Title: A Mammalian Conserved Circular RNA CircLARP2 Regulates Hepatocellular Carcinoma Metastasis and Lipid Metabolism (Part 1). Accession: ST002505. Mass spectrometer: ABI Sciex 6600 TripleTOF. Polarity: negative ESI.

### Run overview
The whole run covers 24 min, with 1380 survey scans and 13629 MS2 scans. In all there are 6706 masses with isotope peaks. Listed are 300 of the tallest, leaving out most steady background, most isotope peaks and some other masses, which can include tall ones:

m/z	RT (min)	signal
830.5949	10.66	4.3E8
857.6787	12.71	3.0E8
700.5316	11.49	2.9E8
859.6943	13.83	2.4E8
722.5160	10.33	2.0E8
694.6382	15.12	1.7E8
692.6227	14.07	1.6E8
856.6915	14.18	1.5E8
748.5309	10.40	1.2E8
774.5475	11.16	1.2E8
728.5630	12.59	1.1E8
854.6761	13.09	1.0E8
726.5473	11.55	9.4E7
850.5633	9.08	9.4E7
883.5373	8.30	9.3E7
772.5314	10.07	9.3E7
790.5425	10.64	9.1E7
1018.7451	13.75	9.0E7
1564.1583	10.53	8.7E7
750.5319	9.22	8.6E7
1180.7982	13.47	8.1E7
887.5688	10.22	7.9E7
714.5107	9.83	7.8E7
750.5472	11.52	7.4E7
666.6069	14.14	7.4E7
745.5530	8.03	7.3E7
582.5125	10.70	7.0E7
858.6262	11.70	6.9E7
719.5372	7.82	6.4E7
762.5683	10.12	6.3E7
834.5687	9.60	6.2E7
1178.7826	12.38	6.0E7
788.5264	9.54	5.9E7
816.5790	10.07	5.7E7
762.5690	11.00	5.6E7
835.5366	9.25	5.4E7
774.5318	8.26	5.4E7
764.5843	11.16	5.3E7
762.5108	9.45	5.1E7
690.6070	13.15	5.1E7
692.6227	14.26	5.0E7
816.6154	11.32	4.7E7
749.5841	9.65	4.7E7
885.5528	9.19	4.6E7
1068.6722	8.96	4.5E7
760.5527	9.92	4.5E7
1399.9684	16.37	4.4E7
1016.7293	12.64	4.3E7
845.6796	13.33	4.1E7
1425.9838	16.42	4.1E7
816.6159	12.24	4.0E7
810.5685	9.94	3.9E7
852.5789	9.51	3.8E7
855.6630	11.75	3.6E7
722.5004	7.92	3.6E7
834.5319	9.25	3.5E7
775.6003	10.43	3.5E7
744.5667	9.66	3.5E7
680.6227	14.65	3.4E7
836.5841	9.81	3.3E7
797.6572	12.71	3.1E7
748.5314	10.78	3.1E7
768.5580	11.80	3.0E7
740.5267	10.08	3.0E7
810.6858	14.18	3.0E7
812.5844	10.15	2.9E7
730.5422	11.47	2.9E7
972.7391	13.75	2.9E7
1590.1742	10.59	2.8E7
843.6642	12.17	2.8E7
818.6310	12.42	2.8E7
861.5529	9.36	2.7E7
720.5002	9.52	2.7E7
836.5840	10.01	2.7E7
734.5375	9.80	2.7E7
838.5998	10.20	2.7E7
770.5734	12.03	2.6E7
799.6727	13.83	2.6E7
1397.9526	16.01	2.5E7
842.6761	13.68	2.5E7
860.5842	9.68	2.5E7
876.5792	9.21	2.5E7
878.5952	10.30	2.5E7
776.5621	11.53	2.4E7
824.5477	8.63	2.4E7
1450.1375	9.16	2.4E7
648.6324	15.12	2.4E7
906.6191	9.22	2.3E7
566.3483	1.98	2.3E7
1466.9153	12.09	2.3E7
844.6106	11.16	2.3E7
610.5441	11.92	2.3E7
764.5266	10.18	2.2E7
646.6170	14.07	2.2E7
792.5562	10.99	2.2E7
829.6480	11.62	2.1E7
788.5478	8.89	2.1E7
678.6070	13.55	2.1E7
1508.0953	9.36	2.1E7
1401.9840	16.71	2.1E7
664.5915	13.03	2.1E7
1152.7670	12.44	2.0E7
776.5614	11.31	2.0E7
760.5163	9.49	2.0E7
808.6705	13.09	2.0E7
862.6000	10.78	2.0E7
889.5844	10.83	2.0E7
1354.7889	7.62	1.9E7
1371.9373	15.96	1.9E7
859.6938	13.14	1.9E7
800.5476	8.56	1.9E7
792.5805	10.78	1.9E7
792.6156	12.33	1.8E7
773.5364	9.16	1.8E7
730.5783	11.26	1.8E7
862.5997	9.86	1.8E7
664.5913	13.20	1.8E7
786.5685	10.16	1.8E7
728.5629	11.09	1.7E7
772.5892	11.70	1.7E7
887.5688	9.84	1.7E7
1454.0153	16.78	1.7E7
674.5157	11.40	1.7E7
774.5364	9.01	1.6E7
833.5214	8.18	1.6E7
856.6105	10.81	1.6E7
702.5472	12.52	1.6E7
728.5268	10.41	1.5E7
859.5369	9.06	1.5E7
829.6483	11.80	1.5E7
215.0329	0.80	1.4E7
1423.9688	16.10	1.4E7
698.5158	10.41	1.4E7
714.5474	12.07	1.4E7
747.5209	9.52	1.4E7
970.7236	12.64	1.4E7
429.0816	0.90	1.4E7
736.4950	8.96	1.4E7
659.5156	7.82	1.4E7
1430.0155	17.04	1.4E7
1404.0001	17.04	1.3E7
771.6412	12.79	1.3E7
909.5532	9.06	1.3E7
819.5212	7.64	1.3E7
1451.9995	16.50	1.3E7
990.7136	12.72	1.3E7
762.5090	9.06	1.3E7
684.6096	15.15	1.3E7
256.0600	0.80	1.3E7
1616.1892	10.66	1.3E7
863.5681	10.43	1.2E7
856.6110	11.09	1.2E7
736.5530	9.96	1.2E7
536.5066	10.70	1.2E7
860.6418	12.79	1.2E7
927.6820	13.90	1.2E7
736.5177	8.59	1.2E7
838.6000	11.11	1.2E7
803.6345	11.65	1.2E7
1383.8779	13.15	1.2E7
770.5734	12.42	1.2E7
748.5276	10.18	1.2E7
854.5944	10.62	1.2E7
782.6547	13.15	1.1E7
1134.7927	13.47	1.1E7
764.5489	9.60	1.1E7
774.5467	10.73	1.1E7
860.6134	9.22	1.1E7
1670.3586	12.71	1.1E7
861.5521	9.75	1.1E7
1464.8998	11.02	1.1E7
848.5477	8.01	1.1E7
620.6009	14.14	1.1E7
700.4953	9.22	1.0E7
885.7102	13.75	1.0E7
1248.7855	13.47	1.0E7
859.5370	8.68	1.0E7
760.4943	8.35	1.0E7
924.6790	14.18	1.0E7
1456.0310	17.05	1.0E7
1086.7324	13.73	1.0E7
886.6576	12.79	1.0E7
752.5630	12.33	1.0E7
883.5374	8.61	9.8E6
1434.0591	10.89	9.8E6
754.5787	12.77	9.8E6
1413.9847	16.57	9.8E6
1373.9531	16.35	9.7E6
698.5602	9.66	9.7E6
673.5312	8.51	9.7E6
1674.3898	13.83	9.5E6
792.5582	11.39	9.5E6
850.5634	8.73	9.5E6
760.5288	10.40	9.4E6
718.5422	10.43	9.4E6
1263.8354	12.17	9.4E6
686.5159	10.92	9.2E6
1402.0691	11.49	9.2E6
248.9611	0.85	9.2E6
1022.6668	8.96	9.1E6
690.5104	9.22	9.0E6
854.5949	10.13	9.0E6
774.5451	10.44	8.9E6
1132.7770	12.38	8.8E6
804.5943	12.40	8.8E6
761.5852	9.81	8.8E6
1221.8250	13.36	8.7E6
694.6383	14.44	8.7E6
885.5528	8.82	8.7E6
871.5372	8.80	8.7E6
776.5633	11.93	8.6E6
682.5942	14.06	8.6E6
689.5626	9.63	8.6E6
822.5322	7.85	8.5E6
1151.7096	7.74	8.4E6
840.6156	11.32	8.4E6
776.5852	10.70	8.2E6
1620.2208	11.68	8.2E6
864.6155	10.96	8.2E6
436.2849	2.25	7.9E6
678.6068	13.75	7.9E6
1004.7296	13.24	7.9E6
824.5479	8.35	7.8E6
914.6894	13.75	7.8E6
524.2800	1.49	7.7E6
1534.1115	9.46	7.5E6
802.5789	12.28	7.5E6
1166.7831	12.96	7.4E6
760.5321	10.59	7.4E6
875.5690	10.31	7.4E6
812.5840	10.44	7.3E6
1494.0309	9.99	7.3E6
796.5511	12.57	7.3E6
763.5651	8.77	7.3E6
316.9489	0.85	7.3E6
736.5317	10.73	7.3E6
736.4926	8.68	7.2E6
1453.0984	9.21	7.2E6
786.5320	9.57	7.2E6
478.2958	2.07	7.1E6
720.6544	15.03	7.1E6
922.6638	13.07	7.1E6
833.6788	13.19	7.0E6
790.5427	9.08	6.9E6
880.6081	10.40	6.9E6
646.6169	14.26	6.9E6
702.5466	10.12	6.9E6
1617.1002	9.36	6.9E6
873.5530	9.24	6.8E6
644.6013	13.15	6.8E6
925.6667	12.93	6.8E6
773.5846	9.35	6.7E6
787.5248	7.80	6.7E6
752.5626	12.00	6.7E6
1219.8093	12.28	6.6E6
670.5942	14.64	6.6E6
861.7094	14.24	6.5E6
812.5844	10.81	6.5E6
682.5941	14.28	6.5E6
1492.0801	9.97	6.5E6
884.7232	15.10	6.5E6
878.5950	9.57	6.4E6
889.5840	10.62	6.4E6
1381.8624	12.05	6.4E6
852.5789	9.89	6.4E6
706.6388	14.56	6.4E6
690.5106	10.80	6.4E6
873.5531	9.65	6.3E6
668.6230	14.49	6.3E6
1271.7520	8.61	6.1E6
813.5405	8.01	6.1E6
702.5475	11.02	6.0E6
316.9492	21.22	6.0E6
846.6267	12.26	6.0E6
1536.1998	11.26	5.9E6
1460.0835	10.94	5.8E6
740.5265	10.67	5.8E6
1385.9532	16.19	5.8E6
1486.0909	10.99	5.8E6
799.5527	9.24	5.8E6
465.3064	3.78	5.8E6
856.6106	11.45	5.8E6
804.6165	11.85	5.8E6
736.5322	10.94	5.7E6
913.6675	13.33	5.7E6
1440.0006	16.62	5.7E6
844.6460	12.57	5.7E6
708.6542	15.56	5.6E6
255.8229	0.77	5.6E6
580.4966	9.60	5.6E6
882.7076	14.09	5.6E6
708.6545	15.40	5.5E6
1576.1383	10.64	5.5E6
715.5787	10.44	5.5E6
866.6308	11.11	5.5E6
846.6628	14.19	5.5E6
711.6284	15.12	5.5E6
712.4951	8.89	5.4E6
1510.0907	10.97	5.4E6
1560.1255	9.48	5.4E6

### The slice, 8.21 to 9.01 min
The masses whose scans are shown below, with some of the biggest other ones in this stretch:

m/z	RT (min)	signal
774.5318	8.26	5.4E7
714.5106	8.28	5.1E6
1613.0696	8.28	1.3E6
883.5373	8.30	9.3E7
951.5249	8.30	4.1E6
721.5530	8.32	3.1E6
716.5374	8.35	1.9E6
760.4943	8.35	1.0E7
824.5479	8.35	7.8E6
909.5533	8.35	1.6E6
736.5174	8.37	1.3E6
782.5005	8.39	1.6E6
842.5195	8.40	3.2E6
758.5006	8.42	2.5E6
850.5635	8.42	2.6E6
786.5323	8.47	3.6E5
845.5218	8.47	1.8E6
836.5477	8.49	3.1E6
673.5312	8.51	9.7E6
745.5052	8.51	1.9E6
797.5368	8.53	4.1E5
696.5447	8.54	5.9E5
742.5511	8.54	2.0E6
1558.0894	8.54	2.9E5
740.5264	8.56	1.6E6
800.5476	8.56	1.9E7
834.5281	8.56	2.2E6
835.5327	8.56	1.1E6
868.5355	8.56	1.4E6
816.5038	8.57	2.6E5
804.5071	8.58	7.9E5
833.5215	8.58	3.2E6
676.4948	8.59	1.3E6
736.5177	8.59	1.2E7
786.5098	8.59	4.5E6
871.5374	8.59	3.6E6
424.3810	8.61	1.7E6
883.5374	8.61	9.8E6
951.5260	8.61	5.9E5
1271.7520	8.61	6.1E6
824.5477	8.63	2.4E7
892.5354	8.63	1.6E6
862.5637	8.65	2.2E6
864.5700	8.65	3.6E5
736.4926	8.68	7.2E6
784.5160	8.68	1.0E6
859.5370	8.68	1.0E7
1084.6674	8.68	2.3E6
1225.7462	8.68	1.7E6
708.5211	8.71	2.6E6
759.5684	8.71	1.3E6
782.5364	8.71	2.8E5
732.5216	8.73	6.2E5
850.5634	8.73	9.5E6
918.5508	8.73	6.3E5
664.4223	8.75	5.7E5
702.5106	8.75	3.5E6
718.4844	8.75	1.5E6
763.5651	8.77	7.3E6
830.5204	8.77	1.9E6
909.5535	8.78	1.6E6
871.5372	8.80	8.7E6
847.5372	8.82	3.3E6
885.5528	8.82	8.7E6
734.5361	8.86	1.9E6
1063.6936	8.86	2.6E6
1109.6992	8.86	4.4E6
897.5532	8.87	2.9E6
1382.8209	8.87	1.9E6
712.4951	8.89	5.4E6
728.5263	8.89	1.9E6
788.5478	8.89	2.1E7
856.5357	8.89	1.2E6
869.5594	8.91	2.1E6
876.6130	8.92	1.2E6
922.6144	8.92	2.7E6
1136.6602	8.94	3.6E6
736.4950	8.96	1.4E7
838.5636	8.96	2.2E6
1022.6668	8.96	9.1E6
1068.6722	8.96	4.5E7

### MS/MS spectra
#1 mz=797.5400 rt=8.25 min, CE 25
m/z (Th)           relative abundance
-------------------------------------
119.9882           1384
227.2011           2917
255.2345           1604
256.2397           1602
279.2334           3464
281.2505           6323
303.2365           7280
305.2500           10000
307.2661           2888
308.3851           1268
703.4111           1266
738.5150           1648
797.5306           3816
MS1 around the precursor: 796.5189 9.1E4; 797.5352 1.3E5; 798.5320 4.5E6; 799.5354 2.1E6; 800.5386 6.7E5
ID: Likely formula C44H79O10P ([M-H]-, ion C44H78O10P-). (p = 0.92).
Peak formulas, by exact mass: 797.5306 = precursor | 307.2661 = C20H35O2- | 305.2500 = C20H33O2- | 281.2505 = C18H33O2- | 279.2334 = C18H31O2- | 255.2345 = C16H31O2-

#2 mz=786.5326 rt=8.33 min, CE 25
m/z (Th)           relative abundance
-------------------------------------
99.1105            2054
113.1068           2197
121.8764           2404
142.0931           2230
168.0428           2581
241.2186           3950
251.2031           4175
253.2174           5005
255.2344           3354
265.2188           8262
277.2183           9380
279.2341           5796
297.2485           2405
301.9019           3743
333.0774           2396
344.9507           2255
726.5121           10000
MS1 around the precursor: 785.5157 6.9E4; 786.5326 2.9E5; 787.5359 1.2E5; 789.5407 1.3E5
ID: PC 33:3, C41H76NO8P, [M+HCOO]-; phosphatidylcholine by its class-specific fragments.
Peak formulas, by exact mass: 726.5121 = C40H73NO8P- loss of C2H4O2 | 279.2341 = C18H31O2- | 277.2183 = C18H29O2- | 265.2188 = C17H29O2- | 255.2344 = C16H31O2- | 253.2174 = C16H29O2- | 251.2031 = C16H27O2- | 241.2186 = C15H29O2- | 168.0428 = C4H11NO4P-

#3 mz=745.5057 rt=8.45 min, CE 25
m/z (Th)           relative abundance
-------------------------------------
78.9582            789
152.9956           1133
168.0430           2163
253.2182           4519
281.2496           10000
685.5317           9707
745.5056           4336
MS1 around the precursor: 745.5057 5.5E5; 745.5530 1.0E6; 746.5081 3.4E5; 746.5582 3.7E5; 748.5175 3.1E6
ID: Ion formula probably C40H74O10P-. The spectrum may be mixed.
Peak formulas, by exact mass: 745.5056 = precursor | 281.2496 = C18H33O2- | 253.2182 = C16H29O2- | 168.0430 = C8H8O4-• | 152.9956 = C3H6O5P-

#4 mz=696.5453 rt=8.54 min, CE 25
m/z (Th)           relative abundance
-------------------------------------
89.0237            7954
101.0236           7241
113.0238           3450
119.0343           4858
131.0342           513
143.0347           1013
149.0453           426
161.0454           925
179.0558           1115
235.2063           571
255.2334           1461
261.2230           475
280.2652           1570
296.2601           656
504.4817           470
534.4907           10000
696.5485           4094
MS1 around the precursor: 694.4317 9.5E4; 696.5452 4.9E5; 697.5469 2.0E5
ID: [M-H]- of HexCer 34:2;O2, C40H75NO8.

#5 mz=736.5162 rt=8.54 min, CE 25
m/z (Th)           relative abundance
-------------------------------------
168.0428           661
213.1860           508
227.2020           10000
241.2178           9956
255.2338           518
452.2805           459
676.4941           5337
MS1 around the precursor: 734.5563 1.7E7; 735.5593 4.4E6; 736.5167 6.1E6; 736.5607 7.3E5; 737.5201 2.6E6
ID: Level 3: PC 14:0_15:0 | C37H74NO8P | [M+HCOO]-.
Peak formulas, by exact mass: 676.4941 = C36H71NO8P- loss of C2H4O2 | 452.2805 = C21H43NO7P- | 255.2338 = C16H31O2- | 241.2178 = C15H29O2- | 227.2020 = C14H27O2- | 213.1860 = C13H25O2- | 168.0428 = C4H11NO4P-

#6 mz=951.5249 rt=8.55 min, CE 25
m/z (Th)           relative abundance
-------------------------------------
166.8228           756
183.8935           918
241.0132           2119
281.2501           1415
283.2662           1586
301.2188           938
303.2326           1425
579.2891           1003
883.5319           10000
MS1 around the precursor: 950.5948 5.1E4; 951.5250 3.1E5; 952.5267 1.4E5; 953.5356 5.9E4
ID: Tentatively the lipid PI 38:5 (C47H81O13P, [M-H+HCOONa]-). This ion alone may not settle the call. (p = 0.55).
Peak formulas, by exact mass: 301.2188 = C20H29O2- | 281.2501 = C18H33O2-

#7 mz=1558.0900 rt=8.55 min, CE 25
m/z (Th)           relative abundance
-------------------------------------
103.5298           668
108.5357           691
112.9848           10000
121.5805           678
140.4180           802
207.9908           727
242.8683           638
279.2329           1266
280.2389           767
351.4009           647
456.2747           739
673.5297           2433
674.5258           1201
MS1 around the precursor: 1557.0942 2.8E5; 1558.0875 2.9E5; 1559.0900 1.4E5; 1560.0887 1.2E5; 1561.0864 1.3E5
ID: The ion is C88H155N2O16P2-. This ion alone may not settle the call. Much of the strong signal is not assigned to this ion.

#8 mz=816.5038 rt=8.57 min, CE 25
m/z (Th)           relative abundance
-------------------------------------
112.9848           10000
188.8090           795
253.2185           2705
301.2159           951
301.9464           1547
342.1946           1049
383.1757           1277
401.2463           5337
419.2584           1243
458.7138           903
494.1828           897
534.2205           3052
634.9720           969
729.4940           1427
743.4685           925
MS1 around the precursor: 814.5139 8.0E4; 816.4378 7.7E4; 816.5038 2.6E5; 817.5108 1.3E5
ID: Probably PC 30:1, C38H74NO8P, as [M+CF3COO]-. This ion alone may not settle the call. (p = 0.88).
Peak formulas, by exact mass: 743.4685 = C37H70F2O10P- loss of C3H4FN | 342.1946 = C14H29FNO7- | 301.9464 = C7H2F3O8P-• | 301.2159 = C18H28F3- | 253.2185 = C16H29O2-

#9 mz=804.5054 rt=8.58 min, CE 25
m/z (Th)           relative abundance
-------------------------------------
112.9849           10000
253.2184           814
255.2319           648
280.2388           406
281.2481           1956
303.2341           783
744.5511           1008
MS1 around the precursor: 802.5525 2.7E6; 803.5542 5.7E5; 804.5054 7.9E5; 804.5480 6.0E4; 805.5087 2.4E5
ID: Appears at about the same time as scan 5, and together they fit one molecule, C37H74NO8P, as [M+HCOO]- there and [M+HCOO+HCOONa]- here. Going by this scan only: The ion is C41H75NO12P-. This ion alone may not settle the call. Much of the strong signal is not assigned to this ion.

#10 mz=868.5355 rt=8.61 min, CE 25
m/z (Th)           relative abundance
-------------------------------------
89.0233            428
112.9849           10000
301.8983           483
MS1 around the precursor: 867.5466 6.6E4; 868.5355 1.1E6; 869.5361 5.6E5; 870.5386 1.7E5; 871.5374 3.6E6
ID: The ion is C44H80NNaO12P-. This ion alone may not settle the call.

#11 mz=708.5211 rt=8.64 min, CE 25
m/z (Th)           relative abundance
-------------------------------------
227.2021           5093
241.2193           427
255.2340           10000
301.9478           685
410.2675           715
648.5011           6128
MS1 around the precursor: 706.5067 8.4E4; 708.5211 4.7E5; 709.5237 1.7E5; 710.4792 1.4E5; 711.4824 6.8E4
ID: Tentatively the lipid PC O-28:0 (C36H74NO7P, [M+HCOO]-). (p = 0.54).
Peak formulas, by exact mass: 648.5011 = C35H71NO7P- loss of C2H4O2 | 255.2340 = C16H31O2- | 227.2021 = C14H27O2-

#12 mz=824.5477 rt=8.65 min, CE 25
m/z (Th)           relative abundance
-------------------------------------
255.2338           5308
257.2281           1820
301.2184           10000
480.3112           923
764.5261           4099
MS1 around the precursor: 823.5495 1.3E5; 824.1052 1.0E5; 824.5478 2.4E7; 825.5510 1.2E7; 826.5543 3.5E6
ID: The fragments point to phosphatidylcholine: PC 16:0_20:5, C44H78NO8P, [M+HCOO]-. Chain lengths come from the fragments; sn-positions and double-bond positions are open.
Peak formulas, by exact mass: 764.5261 = C43H75NO8P- loss of C2H4O2 | 480.3112 = C23H47NO7P- | 301.2184 = C20H29O2- | 257.2281 = C19H29- | 255.2338 = C16H31O2-

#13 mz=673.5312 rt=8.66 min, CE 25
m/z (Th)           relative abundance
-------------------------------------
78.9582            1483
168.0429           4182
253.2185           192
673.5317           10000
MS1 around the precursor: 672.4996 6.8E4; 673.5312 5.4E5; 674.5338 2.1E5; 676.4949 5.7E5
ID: Likely formula C37H75N2O6P ([M-H]-, ion C37H74N2O6P-). (p = 0.91).
Peak formulas, by exact mass: 673.5317 = precursor | 253.2185 = C16H29O2- | 168.0429 = C4H11NO4P-

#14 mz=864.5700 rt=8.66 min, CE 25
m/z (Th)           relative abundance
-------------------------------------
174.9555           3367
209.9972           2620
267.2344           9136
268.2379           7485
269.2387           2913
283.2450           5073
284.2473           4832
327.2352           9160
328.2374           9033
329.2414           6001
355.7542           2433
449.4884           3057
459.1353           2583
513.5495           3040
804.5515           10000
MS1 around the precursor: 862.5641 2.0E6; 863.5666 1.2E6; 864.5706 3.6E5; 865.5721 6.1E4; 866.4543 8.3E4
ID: Ion formula probably C48H81NO10P-. What was isolated is the M+2 isotope of that ion.

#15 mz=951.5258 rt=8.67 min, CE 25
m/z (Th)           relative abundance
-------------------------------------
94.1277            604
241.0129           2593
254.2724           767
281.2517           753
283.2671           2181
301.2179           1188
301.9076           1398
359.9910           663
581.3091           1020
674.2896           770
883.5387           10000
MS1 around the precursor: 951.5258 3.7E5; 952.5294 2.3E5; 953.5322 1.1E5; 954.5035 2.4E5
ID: Tentatively the lipid PI 38:5 (C47H81O13P, [M-H+HCOONa]-). This ion alone may not settle the call. (p = 0.51).
Peak formulas, by exact mass: 883.5387 = C47H80O13P- loss of CHNaO2 | 581.3091 = C25H51NaO11P- | 301.2179 = C20H29O2-

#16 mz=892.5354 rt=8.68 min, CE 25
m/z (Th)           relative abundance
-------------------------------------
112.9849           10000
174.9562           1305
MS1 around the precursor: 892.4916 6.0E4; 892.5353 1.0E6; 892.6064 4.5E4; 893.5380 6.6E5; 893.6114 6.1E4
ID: Appears at about the same time as scan 12, and together they fit one molecule, C44H78NO8P, as [M+HCOO]- there and [M+HCOO+HCOONa]- here. So this ion is probably C46H80NNaO12P-.

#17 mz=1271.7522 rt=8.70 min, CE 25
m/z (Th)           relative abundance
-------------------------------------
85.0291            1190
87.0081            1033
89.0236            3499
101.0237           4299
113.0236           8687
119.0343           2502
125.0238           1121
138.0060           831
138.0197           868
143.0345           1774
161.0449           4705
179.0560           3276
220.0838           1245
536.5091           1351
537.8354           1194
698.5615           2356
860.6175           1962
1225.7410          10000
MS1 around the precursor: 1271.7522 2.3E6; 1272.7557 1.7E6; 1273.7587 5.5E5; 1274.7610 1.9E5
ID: The ion is C61H111N2O25-.

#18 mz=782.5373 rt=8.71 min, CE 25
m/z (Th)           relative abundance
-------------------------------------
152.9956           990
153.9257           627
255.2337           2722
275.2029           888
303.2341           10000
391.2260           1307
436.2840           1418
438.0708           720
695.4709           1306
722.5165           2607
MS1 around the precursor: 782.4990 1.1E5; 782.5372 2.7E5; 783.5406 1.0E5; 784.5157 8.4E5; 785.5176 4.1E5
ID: Ion formula probably C43H77NO9P-. (p = 0.78).
Peak formulas, by exact mass: 722.5165 = C41H73NO7P- loss of C2H4O2 | 695.4709 = C42H66NO5P-• | 436.2840 = C21H43NO6P- | 391.2260 = C19H36O6P- | 303.2341 = C20H31O2- | 275.2029 = C18H27O2- | 255.2337 = C16H31O2- | 152.9956 = C3H6O5P-

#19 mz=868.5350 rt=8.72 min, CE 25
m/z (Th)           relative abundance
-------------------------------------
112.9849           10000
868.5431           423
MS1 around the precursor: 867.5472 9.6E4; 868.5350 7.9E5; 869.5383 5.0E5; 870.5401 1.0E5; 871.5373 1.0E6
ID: The ion is C44H80NNaO12P-. This ion alone may not settle the call.

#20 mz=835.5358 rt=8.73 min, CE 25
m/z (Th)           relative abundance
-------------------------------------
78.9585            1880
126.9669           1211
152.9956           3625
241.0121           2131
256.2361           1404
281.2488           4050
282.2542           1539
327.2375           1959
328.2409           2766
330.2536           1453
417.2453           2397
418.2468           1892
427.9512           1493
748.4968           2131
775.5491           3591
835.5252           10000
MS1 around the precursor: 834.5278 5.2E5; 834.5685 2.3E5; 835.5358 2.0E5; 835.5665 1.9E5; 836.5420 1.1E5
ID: Ion formula probably C43H80O13P-. (p = 0.51).
Peak formulas, by exact mass: 417.2453 = C28H33O3- | 328.2409 = C22H32O2-• | 281.2488 = C18H33O2- | 241.0121 = C6H10O8P- | 152.9956 = C3H6O5P- | 78.9585 = O3P-

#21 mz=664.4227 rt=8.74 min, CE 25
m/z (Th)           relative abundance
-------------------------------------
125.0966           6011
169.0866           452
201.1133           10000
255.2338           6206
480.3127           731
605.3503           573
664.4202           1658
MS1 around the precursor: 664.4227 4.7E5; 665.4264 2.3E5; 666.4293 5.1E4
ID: Likely formula C33H64NO10P ([M-H]-, ion C33H63NO10P-). (p = 0.99). Class: Glycerophospholipids.
Peak formulas, by exact mass: 664.4202 = precursor | 255.2338 = C16H31O2- | 201.1133 = C10H17O4- | 169.0866 = C9H13O3- | 125.0966 = C8H13O-

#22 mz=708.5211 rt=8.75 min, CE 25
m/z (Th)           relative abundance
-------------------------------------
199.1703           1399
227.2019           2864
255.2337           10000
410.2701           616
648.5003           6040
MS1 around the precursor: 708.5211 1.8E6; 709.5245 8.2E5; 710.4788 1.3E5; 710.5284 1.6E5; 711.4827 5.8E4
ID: The ion is C37H75NO9P-. (p = 1.00).
Peak formulas, by exact mass: 648.5003 = C35H71NO7P- loss of C2H4O2 | 410.2701 = C19H41NO6P- | 255.2337 = C16H31O2- | 227.2019 = C14H27O2- | 199.1703 = C12H23O2-

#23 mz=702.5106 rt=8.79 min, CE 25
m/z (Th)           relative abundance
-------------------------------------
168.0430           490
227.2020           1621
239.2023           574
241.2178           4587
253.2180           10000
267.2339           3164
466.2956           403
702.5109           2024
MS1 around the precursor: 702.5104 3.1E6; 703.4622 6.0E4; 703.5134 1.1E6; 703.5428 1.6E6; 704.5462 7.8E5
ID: The ion is C38H73NO8P-. (p = 1.00).
Peak formulas, by exact mass: 702.5109 = precursor | 466.2956 = C22H45NO7P- | 267.2339 = C17H31O2- | 253.2180 = C16H29O2- | 241.2178 = C15H29O2- | 239.2023 = C15H27O2- | 227.2020 = C14H27O2- | 168.0430 = C4H11NO4P-

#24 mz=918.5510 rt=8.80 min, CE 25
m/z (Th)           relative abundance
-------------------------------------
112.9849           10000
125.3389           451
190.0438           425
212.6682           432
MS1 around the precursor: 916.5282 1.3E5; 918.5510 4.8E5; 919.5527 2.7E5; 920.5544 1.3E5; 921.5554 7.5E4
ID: Ion formula probably C48H82NNaO12P-. This ion alone may not settle the call.

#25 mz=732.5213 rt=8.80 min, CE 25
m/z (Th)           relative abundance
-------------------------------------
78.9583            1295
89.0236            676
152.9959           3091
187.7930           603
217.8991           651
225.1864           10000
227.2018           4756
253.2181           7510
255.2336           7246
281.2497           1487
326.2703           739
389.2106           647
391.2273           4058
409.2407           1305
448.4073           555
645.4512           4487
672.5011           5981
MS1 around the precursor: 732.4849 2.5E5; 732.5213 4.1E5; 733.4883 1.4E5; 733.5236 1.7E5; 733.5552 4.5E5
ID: Ion formula probably C39H75NO9P-. (p = 0.51).
Peak formulas, by exact mass: 672.5011 = C37H71NO7P- loss of C2H4O2 | 645.4512 = C35H66O8P- loss of C4H9NO | 391.2273 = C19H36O6P- | 389.2106 = C19H34O6P- | 326.2703 = C19H36NO3- | 281.2497 = C18H33O2- | 255.2336 = C16H31O2- | 253.2181 = C16H29O2- | 227.2018 = C14H27O2- | 225.1864 = C14H25O2- | 152.9959 = C3H6O5P-

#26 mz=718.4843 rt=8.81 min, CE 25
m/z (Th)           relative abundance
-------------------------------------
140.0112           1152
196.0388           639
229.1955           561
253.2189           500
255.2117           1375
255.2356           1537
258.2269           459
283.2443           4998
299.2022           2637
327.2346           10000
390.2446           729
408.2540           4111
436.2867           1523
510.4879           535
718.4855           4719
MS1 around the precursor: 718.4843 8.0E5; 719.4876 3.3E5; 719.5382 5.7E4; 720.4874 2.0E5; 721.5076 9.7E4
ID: [M-H]- of PE O-36:7, C41H70NO7P. (p = 0.92).
Peak formulas, by exact mass: 718.4855 = precursor | 436.2867 = C28H38NO3- | 408.2540 = C19H39NO6P- | 390.2446 = C26H32NO2- | 327.2346 = C22H31O2- | 299.2022 = C20H27O2- | 283.2443 = C21H31- | 255.2117 = C19H27- | 253.2189 = C16H29O2- | 196.0388 = C5H11NO5P- | 140.0112 = C6H4O4-•

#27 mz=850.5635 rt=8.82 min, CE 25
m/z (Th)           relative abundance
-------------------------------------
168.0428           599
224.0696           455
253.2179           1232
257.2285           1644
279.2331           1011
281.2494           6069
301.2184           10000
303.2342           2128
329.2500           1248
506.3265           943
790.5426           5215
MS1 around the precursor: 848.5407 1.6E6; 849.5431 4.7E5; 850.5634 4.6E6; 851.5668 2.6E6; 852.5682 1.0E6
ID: [M+HCOO]- of PC 18:1_20:5, C46H80NO8P (rule-based lipid annotation).
Peak formulas, by exact mass: 790.5426 = C45H77NO8P- loss of C2H4O2 | 506.3265 = C25H49NO7P- | 329.2500 = C22H33O2- | 303.2342 = C20H31O2- | 301.2184 = C20H29O2- | 281.2494 = C18H33O2- | 279.2331 = C18H31O2- | 257.2285 = C19H29- | 253.2179 = C16H29O2- | 224.0696 = C7H15NO5P- | 168.0428 = C4H11NO4P-

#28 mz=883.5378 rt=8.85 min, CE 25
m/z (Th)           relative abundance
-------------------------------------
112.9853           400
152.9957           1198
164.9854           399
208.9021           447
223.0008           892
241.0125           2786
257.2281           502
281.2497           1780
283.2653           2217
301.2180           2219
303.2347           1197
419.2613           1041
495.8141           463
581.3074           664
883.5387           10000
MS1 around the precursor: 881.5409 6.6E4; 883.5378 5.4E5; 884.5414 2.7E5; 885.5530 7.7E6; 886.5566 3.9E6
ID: This mass peaks at the same time as that of scan 6, and together they fit one molecule, C47H81O13P, as [M-H+HCOONa]- there and [M-H]- here. Fragments are those of a phosphatidylinositol. Mass fits PI 38:5, C47H81O13P, as [M-H]-.
Peak formulas, by exact mass: 883.5387 = precursor | 419.2613 = C28H35O3- | 303.2347 = C20H31O2- | 301.2180 = C20H29O2- | 283.2653 = C18H35O2- | 281.2497 = C18H33O2- | 257.2281 = C19H29- | 241.0125 = C6H10O8P- | 152.9957 = C3H6O5P-

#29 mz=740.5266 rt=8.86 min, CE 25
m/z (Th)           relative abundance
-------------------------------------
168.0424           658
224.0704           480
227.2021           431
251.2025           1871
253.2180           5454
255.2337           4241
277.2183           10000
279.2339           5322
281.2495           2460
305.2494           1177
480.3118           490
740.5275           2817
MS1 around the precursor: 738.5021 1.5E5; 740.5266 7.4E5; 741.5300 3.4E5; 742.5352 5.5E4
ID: This mass peaks at the same time as that of scan 2, and together they fit one molecule, C41H76NO8P, as [M+HCOO]- there and [M-H]- here. The ion is then C41H75NO8P-.
Peak formulas, by exact mass: 740.5275 = precursor | 480.3118 = C23H47NO7P- | 305.2494 = C20H33O2- | 281.2495 = C18H33O2- | 279.2339 = C18H31O2- | 277.2183 = C18H29O2- | 255.2337 = C16H31O2- | 253.2180 = C16H29O2- | 251.2025 = C16H27O2- | 227.2021 = C14H27O2- | 224.0704 = C7H15NO5P-

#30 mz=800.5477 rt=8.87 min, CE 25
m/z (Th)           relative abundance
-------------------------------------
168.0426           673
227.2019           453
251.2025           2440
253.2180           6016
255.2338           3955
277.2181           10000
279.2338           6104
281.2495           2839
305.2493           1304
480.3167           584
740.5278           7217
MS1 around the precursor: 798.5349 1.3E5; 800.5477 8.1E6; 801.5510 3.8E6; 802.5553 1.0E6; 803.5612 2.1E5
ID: Lipid: PC 34:3 (C42H78NO8P, [M+HCOO]-).
Peak formulas, by exact mass: 740.5278 = C41H75NO8P- loss of C2H4O2 | 305.2493 = C20H33O2- | 281.2495 = C18H33O2- | 279.2338 = C18H31O2- | 277.2181 = C18H29O2- | 255.2338 = C16H31O2- | 253.2180 = C16H29O2- | 251.2025 = C16H27O2- | 227.2019 = C14H27O2-

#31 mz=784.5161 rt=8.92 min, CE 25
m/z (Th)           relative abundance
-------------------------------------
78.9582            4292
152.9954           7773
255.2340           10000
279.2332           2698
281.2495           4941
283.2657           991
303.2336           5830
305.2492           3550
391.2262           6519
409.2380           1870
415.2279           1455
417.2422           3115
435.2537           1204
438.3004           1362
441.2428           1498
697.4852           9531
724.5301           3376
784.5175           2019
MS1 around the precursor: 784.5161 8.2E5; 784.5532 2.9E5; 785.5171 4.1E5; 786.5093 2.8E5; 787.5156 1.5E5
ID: phosphatidylserine; PS 36:3; C42H76NO10P; [M-H]-.
Peak formulas, by exact mass: 784.5175 = precursor | 697.4852 = C39H70O8P- loss of C3H5NO2 | 441.2428 = C23H38O6P- | 438.3004 = C21H45NO6P- | 435.2537 = C21H40O7P- | 417.2422 = C21H38O6P- | 409.2380 = C19H38O7P- | 391.2262 = C19H36O6P- | 305.2492 = C20H33O2- | 303.2336 = C20H31O2- | 283.2657 = C18H35O2- | 281.2495 = C18H33O2- | 279.2332 = C18H31O2- | 255.2340 = C16H31O2- | 152.9954 = C3H6O5P-

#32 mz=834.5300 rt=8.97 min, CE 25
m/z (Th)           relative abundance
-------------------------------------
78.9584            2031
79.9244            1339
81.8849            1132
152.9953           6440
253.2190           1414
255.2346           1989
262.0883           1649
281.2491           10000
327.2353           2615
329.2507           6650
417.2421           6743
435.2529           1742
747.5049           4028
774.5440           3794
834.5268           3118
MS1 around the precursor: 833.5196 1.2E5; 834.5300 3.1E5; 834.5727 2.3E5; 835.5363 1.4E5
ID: Likely formula C46H78NO10P ([M-H]-, ion C46H77NO10P-). (p = 0.74).
Peak formulas, by exact mass: 834.5268 = precursor | 435.2529 = C21H40O7P- | 417.2421 = C21H38O6P- | 329.2507 = C22H33O2- | 281.2491 = C18H33O2- | 262.0883 = C17H12NO2- | 255.2346 = C16H31O2- | 253.2190 = C16H29O2- | 78.9584 = O3P-

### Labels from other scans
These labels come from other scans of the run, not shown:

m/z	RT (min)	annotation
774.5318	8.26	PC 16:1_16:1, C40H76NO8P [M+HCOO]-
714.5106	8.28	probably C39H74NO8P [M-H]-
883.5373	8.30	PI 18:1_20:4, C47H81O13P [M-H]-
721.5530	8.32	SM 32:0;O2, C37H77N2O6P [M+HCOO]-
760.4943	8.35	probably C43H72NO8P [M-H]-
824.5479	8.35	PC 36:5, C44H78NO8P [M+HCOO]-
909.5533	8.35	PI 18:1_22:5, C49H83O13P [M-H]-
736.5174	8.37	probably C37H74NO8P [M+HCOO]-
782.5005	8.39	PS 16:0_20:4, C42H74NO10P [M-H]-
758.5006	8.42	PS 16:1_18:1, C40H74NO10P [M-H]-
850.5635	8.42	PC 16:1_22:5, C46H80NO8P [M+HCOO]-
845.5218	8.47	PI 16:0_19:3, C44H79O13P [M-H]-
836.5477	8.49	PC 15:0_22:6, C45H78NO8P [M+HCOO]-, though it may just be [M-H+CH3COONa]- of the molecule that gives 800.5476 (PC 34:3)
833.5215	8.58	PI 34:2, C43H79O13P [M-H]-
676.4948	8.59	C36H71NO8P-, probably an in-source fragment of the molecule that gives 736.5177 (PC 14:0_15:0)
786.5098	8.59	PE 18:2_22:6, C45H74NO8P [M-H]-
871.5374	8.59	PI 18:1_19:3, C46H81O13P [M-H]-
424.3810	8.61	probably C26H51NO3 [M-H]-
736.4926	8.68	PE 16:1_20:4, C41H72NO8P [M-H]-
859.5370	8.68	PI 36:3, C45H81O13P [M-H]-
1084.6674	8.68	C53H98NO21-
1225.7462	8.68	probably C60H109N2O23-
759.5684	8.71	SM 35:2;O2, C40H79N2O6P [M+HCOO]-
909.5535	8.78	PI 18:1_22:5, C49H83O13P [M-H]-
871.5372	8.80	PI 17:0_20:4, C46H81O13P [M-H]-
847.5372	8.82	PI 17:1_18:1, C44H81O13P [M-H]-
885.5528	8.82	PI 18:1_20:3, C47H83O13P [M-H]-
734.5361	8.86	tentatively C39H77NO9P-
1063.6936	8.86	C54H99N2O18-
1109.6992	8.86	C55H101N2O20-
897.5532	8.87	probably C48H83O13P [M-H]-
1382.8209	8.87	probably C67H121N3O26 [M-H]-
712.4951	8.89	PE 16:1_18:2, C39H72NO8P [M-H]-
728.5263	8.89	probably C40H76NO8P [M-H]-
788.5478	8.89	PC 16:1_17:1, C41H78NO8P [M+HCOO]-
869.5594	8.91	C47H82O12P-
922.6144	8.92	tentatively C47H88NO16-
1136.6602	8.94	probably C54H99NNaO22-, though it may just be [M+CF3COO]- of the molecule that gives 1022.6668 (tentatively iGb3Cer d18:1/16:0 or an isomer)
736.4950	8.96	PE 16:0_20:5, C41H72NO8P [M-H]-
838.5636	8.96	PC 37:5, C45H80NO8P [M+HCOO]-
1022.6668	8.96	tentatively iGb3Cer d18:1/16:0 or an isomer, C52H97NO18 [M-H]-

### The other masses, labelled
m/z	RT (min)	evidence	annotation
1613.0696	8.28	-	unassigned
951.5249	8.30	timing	probably [M-H+HCOONa]- of the molecule that gives 883.5373 (PI 18:1_20:4)
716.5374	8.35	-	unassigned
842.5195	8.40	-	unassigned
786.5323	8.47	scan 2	PC 33:3, C41H76NO8P [M+HCOO]-
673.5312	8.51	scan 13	probably C37H75N2O6P [M-H]-
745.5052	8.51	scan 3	tentatively C40H74O10P- (the spectrum may be mixed)
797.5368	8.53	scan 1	probably C44H79O10P [M-H]-
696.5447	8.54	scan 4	likely HexCer 34:2;O2, C40H75NO8 [M-H]-
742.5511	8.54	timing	probably [M+HCOO]- of the molecule that gives 696.5447 (likely HexCer 34:2;O2)
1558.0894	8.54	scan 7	probably C88H155N2O16P2- (the spectrum may be mixed)
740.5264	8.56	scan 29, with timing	C41H75NO8P-, probably an in-source fragment of the molecule that gives 800.5476 (PC 34:3)
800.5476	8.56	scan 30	PC 34:3, C42H78NO8P [M+HCOO]-
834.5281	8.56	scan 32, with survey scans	probably an isotope peak of 833.5215, and not the ion that its scan alone suggests
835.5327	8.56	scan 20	tentatively C43H80O13P-
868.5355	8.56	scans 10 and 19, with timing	probably [M+HCOO+HCOONa]- of the molecule that gives 800.5476 (PC 34:3)
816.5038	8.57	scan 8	likely PC 30:1, C38H74NO8P [M+CF3COO]-
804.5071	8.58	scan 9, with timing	probably C41H75NO12P- (the spectrum may be mixed), though it may just be [M+HCOO+HCOONa]- of the molecule that gives 736.5177 (PC 14:0_15:0)
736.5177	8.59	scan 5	PC 14:0_15:0, C37H74NO8P [M+HCOO]-
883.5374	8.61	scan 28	PI 38:5, C47H81O13P [M-H]-
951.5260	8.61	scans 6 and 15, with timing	probably [M-H+HCOONa]- of the molecule that gives 883.5374 (PI 38:5)
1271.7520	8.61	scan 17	probably C61H111N2O25-
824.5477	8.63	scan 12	PC 16:0_20:5, C44H78NO8P [M+HCOO]-
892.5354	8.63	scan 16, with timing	probably [M+HCOO+HCOONa]- of the molecule that gives 824.5477 (PC 16:0_20:5)
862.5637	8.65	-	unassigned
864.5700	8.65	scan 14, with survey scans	probably an isotope peak of 862.5637
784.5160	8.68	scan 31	PS 36:3, C42H76NO10P [M-H]-
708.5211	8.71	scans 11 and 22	tentatively PC O-28:0, C36H74NO7P [M+HCOO]-
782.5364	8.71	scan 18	tentatively C43H77NO9P-
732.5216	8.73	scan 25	tentatively C39H75NO9P-
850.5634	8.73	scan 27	PC 18:1_20:5, C46H80NO8P [M+HCOO]-
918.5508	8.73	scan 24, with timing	probably [M+HCOO+HCOONa]- of the molecule that gives 850.5634 (PC 18:1_20:5)
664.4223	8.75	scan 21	probably C33H64NO10P [M-H]-
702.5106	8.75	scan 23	C38H73NO8P-
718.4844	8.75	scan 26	PE O-36:7, C41H70NO7P [M-H]-
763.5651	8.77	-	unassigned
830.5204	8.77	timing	probably [M+HCOO]- of the molecule that gives 784.5160 (PS 36:3)
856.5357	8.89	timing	probably [M+HCOO+HCOONa]- of the molecule that gives 788.5478 (PC 16:1_17:1)
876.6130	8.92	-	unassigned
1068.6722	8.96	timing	probably [M+HCOO]- of the molecule that gives 1022.6668 (tentatively iGb3Cer d18:1/16:0 or an isomer)

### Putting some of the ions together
- At 8.30 min, 2 masses probably come from one molecule, PI 18:1_20:4 (C47H81O13P): 883.5373 [M-H]- and 951.5249 [M-H+HCOONa]-.
- At 8.54 min, 2 masses probably come from one molecule, likely HexCer 34:2;O2 (C40H75NO8): 696.5447 [M-H]- and 742.5511 [M+HCOO]-.
- At 8.56 min, 3 masses probably come from one molecule, PC 34:3 (C42H78NO8P): 800.5476 [M+HCOO]-, 868.5355 [M+HCOO+HCOONa]- and 740.5264 fragment.
- At 8.59 min, 2 masses probably come from one molecule, PC 14:0_15:0 (C37H74NO8P): 736.5177 [M+HCOO]- and 676.4948 fragment.
- At 8.61 min, 2 masses probably come from one molecule, PI 38:5 (C47H81O13P): 883.5374 [M-H]- and 951.5260 [M-H+HCOONa]-.
- At 8.63 min, 2 masses probably come from one molecule, PC 16:0_20:5 (C44H78NO8P): 824.5477 [M+HCOO]- and 892.5354 [M+HCOO+HCOONa]-.
- At 8.68 min, 2 masses probably come from one molecule, PS 36:3 (C42H76NO10P): 784.5160 [M-H]- and 830.5204 [M+HCOO]-.
- At 8.73 min, 2 masses probably come from one molecule, PC 18:1_20:5 (C46H80NO8P): 850.5634 [M+HCOO]- and 918.5508 [M+HCOO+HCOONa]-.
- At 8.89 min, 2 masses probably come from one molecule, PC 16:1_17:1 (C41H78NO8P): 788.5478 [M+HCOO]- and 856.5357 [M+HCOO+HCOONa]-.
- At 8.96 min, 2 masses probably come from one molecule, tentatively iGb3Cer d18:1/16:0 or an isomer (C52H97NO18): 1022.6668 [M-H]- and 1068.6722 [M+HCOO]-.